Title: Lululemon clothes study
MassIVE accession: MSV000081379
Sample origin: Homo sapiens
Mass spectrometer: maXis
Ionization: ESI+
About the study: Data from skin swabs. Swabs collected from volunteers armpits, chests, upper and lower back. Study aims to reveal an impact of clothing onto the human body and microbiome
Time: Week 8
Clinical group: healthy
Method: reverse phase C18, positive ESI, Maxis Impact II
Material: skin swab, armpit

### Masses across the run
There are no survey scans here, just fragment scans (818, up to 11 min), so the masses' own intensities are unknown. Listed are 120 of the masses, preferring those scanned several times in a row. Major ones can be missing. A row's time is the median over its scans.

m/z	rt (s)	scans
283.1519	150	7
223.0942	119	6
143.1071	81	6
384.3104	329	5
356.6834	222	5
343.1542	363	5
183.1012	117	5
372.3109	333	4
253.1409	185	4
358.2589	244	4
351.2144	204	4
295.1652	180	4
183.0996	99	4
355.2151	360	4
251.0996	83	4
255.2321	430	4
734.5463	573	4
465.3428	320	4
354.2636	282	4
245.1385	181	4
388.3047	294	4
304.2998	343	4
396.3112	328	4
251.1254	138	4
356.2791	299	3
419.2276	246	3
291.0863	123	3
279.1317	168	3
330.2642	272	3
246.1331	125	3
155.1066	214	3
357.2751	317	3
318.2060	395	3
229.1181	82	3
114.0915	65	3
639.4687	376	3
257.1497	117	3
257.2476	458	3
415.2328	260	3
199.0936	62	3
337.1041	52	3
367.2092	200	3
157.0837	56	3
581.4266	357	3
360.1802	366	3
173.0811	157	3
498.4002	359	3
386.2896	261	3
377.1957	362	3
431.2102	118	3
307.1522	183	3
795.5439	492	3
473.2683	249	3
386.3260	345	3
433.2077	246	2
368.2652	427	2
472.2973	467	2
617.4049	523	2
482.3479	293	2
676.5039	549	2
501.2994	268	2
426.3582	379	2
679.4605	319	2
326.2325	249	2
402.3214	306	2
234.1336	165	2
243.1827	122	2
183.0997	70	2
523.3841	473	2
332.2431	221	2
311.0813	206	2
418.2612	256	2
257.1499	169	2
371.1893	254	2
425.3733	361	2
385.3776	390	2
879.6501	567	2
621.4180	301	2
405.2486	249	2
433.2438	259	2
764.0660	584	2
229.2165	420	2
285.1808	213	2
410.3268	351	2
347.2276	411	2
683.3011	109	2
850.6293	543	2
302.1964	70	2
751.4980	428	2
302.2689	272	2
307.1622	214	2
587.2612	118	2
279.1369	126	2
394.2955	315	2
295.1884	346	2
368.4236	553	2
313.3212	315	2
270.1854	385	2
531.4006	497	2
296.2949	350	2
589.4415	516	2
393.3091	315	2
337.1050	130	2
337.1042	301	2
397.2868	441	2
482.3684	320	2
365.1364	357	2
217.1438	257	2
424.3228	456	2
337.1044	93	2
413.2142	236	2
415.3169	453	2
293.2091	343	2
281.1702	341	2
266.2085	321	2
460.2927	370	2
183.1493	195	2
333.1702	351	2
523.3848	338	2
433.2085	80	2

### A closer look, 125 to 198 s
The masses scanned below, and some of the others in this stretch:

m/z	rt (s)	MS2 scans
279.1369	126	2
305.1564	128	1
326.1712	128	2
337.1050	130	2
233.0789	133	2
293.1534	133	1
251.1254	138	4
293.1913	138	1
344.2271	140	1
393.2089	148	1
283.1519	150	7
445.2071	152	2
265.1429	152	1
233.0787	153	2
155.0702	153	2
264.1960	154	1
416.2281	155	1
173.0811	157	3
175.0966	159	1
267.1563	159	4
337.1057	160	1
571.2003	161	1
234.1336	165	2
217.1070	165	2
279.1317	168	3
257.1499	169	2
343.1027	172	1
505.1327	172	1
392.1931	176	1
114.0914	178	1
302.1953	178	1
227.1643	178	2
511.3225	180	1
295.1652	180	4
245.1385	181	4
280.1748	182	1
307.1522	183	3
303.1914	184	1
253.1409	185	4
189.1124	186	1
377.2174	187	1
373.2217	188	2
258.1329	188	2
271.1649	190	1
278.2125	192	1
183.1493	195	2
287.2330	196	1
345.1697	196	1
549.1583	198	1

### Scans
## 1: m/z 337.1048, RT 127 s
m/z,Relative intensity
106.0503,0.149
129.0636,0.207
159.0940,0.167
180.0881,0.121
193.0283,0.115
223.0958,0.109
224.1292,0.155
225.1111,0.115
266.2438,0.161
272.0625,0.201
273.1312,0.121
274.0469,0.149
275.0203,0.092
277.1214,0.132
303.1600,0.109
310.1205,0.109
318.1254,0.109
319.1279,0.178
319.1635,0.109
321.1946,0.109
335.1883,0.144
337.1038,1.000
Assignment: Ion formula probably C18H18NaO5+. This ion alone may not settle the call. Much of the strong signal is not assigned to this ion.

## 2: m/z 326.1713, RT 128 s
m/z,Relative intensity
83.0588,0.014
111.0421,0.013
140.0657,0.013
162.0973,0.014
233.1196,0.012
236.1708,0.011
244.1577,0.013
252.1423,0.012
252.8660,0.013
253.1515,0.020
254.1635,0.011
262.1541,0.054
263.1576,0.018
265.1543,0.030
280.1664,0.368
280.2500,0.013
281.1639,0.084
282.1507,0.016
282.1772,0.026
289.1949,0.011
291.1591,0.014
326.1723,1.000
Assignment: Ion C15H24N3O5+, likely [M+H]+ of C15H23N3O5; structure open. Confidence 0.76. Likely class: Carboxylic acids and derivatives.
Fragment ions:
  326.1723: C15H24N3O5+ (precursor)
  280.1664: C14H22N3O3+
  265.1543: C14H21N2O3+
  262.1541: C14H20N3O2+
Possible structures for C15H23N3O5 [M+H]+ (probability):
  O=C(O)CCCCCCCC(=O)NC(Cc1cnc[nH]1)C(=O)O (in silico) 0.20
  none of these 0.80

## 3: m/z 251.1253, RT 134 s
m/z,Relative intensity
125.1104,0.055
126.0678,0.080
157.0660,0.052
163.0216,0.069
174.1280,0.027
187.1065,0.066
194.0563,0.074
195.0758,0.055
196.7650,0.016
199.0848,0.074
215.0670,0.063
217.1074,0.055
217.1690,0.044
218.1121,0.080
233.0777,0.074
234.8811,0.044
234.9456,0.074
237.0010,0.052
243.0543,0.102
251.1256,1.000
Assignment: Ion formula probably C12H20NaO4+. A better scan would help confirm this.

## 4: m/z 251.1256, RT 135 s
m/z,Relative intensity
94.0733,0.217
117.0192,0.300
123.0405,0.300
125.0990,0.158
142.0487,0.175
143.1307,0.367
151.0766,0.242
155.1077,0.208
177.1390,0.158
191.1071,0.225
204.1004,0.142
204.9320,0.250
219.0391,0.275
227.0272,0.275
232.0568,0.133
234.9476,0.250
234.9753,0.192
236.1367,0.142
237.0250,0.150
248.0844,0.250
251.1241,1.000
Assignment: Ion formula probably C12H20NaO4+. A better scan would help confirm this.

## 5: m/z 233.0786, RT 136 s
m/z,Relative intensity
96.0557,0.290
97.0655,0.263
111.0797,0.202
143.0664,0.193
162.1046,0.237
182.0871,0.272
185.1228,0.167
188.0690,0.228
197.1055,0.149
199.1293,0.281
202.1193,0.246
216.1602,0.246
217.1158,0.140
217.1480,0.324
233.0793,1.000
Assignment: Ion formula probably C11H14NaO4+. This ion alone may not settle the call.

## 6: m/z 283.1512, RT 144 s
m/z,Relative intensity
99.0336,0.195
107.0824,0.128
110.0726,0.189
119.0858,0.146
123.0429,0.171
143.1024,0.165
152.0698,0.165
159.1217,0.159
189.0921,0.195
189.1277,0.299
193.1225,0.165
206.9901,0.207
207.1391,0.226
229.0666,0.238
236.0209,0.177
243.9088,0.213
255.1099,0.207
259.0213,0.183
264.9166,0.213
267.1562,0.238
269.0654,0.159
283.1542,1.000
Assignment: Ion formula probably C15H23O5+. A better scan would help confirm this.

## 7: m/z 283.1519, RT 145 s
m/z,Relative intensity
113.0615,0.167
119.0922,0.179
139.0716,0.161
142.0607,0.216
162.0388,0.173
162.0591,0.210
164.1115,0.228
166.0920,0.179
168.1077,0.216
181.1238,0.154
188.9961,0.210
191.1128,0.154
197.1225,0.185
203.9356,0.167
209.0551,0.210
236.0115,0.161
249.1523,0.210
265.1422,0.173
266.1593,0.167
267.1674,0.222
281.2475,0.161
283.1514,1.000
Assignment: Ion formula probably C15H23O5+. A better scan would help confirm this. Much of the strong signal is not assigned to this ion.

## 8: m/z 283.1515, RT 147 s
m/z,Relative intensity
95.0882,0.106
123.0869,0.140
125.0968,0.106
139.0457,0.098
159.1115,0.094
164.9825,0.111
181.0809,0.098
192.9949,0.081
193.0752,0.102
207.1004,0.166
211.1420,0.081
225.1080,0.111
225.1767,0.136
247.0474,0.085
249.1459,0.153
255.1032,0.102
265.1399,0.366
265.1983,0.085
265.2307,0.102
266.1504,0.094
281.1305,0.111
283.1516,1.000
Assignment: Ion formula probably C15H23O5+. A better scan would help confirm this.

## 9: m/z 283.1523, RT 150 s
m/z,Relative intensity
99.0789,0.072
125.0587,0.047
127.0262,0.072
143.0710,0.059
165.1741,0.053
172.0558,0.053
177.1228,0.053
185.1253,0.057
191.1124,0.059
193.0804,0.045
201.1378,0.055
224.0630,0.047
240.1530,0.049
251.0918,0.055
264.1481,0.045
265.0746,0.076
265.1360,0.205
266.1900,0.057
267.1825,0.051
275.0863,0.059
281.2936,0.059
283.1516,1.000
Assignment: Ion formula probably C15H23O5+. A better scan would help confirm this.

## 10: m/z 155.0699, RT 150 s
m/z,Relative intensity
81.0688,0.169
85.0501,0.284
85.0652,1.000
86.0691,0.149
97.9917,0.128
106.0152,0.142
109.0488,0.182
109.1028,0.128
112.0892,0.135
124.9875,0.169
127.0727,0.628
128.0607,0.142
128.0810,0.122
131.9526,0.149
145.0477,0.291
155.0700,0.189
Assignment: Ion formula C8H11O3+; adduct and structure open. A better scan would help confirm this.

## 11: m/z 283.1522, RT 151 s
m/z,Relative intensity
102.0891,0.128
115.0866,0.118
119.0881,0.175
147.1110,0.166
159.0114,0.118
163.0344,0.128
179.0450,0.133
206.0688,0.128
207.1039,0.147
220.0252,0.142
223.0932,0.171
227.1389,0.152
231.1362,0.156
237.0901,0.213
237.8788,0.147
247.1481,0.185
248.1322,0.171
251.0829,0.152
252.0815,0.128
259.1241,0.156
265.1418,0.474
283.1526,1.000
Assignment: Ion formula probably C15H23O5+. A better scan would help confirm this. Much of the strong signal is not assigned to this ion.

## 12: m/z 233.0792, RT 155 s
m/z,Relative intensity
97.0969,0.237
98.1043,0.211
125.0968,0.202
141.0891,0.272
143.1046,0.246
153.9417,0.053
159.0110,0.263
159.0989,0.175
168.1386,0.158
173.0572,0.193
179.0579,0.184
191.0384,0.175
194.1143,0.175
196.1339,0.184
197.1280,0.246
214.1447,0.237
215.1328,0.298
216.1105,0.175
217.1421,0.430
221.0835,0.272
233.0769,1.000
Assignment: Ion formula probably C11H14NaO4+. This ion alone may not settle the call. Much of the strong signal is not assigned to this ion.

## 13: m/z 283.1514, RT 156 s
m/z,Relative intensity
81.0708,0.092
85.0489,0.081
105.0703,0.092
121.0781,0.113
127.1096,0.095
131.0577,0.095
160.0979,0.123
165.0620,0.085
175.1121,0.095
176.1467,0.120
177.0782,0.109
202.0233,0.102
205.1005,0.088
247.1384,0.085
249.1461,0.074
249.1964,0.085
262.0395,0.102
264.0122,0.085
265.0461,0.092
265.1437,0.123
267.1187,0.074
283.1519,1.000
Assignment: Ion formula probably C15H23O5+. A better scan would help confirm this.

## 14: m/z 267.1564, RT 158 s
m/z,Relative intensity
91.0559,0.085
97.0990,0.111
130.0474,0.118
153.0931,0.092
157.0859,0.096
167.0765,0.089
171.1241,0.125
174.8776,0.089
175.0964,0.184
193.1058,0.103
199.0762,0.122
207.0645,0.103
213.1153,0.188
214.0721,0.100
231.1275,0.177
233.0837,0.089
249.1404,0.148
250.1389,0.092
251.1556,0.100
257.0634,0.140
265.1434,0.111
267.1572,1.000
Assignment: Ion formula probably C15H23O4+. A better scan would help confirm this.

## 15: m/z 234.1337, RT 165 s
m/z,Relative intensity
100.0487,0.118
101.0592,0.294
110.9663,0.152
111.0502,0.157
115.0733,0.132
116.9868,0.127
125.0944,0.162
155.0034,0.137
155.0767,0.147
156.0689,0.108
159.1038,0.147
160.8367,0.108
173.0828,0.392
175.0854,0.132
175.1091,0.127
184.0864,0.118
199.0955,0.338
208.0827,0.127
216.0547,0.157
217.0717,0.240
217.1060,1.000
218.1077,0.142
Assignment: Tentatively Lactone G (AA-DEG), O=C1CCCCC(=O)OCCOCCO1 (C10H16O5, [M+NH4]+). A better scan would help confirm this. Confidence 0.60.
Fragment ions:
  217.1060: C10H17O5+
  199.0955: C10H15O4+
  173.0828: C8H13O4+
  125.0944: C8H13O+
  101.0592: C5H9O2+
Possible structures for C10H16O5 [M+NH4]+ (probability):
  Lactone G (AA-DEG), O=C1CCCCC(=O)OCCOCCO1 0.60
  6-(2-ethenoxyethoxy)-6-oxohexanoic acid, C=COCCOC(=O)CCCCC(=O)O 0.03
  none of these 0.37

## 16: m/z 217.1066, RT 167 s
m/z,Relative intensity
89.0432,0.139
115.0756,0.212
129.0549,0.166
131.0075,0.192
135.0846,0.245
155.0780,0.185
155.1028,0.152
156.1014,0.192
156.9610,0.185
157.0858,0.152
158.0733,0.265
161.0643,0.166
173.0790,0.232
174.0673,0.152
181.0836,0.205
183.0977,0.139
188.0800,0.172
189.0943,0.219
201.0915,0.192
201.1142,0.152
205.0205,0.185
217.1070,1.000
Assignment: Appears at about the same time as scan 15, and together they fit one molecule, C10H16O5, as [M+NH4]+ there and [M+H]+ here. Going by this scan only: Ion formula probably C9H14N4NaO+. A better scan would help confirm this.

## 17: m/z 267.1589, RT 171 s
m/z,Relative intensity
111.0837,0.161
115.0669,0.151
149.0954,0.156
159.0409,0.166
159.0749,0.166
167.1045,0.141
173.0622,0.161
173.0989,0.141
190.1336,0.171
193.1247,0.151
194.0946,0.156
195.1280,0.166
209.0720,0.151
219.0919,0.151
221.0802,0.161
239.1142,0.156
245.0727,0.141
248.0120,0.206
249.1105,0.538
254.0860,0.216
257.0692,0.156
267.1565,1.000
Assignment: Ion formula probably C15H23O4+. A better scan would help confirm this. Much of the strong signal is not assigned to this ion.

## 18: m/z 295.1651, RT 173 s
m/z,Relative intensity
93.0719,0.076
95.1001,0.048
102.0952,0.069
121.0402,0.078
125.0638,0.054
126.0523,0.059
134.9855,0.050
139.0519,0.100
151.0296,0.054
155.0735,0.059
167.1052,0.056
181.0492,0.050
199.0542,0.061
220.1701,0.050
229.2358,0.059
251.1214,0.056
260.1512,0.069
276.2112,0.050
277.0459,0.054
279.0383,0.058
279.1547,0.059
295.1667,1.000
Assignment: Ion formula C15H23N2O4+; adduct and structure open. A better scan would help confirm this.

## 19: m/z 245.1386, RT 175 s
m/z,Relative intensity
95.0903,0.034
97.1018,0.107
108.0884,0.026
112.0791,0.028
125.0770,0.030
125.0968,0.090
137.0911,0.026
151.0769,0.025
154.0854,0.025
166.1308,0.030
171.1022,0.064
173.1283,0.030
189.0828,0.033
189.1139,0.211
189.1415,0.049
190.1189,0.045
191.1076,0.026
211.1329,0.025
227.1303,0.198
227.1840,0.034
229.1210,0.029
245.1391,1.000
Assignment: Ion formula probably C12H21O5+. A better scan would help confirm this.

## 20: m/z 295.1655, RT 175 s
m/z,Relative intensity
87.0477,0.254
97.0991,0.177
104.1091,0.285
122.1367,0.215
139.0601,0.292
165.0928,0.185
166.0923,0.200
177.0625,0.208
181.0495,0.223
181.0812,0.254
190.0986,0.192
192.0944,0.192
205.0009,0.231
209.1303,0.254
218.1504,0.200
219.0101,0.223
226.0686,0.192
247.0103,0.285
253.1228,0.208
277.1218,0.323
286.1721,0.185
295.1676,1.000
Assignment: Ion formula C15H23N2O4+; adduct and structure open. A better scan would help confirm this. Much of the strong signal is not assigned to this ion.

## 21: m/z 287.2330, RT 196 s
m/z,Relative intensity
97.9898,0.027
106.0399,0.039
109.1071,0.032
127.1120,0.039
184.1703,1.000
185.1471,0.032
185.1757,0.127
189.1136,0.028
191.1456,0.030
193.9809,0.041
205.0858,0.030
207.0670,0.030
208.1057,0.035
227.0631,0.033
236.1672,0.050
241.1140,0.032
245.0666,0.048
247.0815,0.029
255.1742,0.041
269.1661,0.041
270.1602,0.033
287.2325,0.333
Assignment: Likely carboxymethyl-dimethyl-[3-(octanoylamino)propyl]azanium, CCCCCCCC(=O)NCCC[N+](C)(C)CC(=O)[O-] (C15H30N2O3, [M+H]+). A better scan would help confirm this. Confidence 0.72.
Fragment ions:
  287.2325: C15H31N2O3+ (precursor)
  184.1703: C11H22NO+ from *CCCNC(=O)CCCCCCC
Possible structures for C15H30N2O3 [M+H]+ (probability):
  carboxymethyl-dimethyl-[3-(octanoylamino)propyl]azanium, CCCCCCCC(=O)NCCC[N+](C)(C)CC(=O)[O-] 0.72
  none of these 0.28

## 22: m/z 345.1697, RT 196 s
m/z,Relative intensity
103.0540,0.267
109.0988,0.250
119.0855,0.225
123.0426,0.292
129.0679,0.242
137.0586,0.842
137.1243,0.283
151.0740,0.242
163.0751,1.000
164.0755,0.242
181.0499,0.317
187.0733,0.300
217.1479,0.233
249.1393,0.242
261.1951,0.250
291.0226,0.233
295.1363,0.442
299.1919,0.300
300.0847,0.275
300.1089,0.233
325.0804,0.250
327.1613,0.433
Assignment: Ion C20H25O5+, likely [M+H]+ of C20H24O5; structure open. Confidence 0.78.
Fragment ions:
  327.1613: C20H23O4+
  295.1363: C19H19O3+
  187.0733: C12H11O2+
  181.0499: C9H9O4+
  163.0751: C10H11O2+
  151.0740: C9H11O2+
  137.0586: C8H9O2+
  123.0426: C7H7O2+
  119.0855: C9H11+
  103.0540: C8H7+
Possible structures for C20H24O5 [M+H]+ (probability):
  3,4-Divanillyltetrahydrofuran, COc1cc(CC2COCC2Cc2ccc(O)c(OC)c2)ccc1O 0.11
  none of these 0.89

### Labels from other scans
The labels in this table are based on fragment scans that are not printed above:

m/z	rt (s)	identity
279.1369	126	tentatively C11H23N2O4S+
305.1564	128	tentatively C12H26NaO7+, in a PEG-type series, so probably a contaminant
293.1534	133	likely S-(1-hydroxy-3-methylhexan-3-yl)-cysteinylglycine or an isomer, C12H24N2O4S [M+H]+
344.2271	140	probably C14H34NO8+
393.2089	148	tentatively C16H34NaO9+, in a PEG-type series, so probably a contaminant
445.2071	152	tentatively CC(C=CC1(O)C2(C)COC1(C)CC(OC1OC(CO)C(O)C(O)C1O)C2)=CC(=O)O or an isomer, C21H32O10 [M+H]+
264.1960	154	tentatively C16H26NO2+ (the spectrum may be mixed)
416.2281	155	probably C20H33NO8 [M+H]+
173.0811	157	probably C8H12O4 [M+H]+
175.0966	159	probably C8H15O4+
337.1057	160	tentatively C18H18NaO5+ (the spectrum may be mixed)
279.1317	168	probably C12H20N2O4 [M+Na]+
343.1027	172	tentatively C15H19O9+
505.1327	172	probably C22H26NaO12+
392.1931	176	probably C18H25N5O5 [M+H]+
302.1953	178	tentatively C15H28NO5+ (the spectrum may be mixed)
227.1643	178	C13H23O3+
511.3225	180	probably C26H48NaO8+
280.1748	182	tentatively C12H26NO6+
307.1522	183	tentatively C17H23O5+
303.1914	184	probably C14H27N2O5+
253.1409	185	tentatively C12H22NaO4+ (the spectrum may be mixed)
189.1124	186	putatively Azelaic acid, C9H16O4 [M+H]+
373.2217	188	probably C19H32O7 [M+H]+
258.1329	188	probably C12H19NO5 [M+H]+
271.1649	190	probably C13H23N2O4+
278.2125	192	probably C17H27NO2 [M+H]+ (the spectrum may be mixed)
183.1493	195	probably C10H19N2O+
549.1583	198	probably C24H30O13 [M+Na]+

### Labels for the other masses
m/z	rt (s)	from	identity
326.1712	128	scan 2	probably C15H23N3O5 [M+H]+
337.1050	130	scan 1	tentatively C18H18NaO5+ (the spectrum may be mixed)
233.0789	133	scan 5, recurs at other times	tentatively C11H14NaO4+ (perhaps background, or a peak's tail)
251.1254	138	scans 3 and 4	tentatively C12H20NaO4+
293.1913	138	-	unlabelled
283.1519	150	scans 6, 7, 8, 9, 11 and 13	tentatively C15H23O5+
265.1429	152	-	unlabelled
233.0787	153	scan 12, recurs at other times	tentatively C11H14NaO4+ (the spectrum may be mixed) (perhaps background, or a peak's tail)
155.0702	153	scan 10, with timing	probably [M+H-H2O]+ of the molecule that gives 173.0811 (C8H12O4)
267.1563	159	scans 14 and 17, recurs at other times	tentatively C15H23O4+ (perhaps background, or a peak's tail)
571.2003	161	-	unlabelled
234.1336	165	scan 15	tentatively Lactone G (AA-DEG), C10H16O5 [M+NH4]+, usually a lab contaminant
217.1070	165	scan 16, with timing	tentatively C9H14N4NaO+, though it may just be [M+H]+ of the molecule that gives 234.1336 (tentatively Lactone G (AA-DEG)), usually a lab contaminant
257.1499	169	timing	probably [M+H]+ of the molecule that gives 279.1317 (C12H20N2O4)
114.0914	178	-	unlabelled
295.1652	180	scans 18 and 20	probably C15H23N2O4+
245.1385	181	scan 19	tentatively C12H21O5+
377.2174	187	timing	probably [2M+H]+ of the molecule that gives 189.1124 (putatively Azelaic acid)
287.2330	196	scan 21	likely carboxymethyl-dimethyl-[3-(octanoylamino)propyl]azanium, C15H30N2O3 [M+H]+, usually a lab contaminant
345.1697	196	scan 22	probably C20H24O5 [M+H]+

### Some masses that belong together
- At 157 s, 2 masses probably come from one molecule, C8H12O4: 173.0811 [M+H]+ and 155.0702 [M+H-H2O]+.
- At 168 s, 2 masses probably come from one molecule, C12H20N2O4: 279.1317 [M+Na]+ and 257.1499 [M+H]+.
- At 186 s, 2 masses probably come from one molecule, putatively Azelaic acid (C9H16O4): 189.1124 [M+H]+ and 377.2174 [2M+H]+.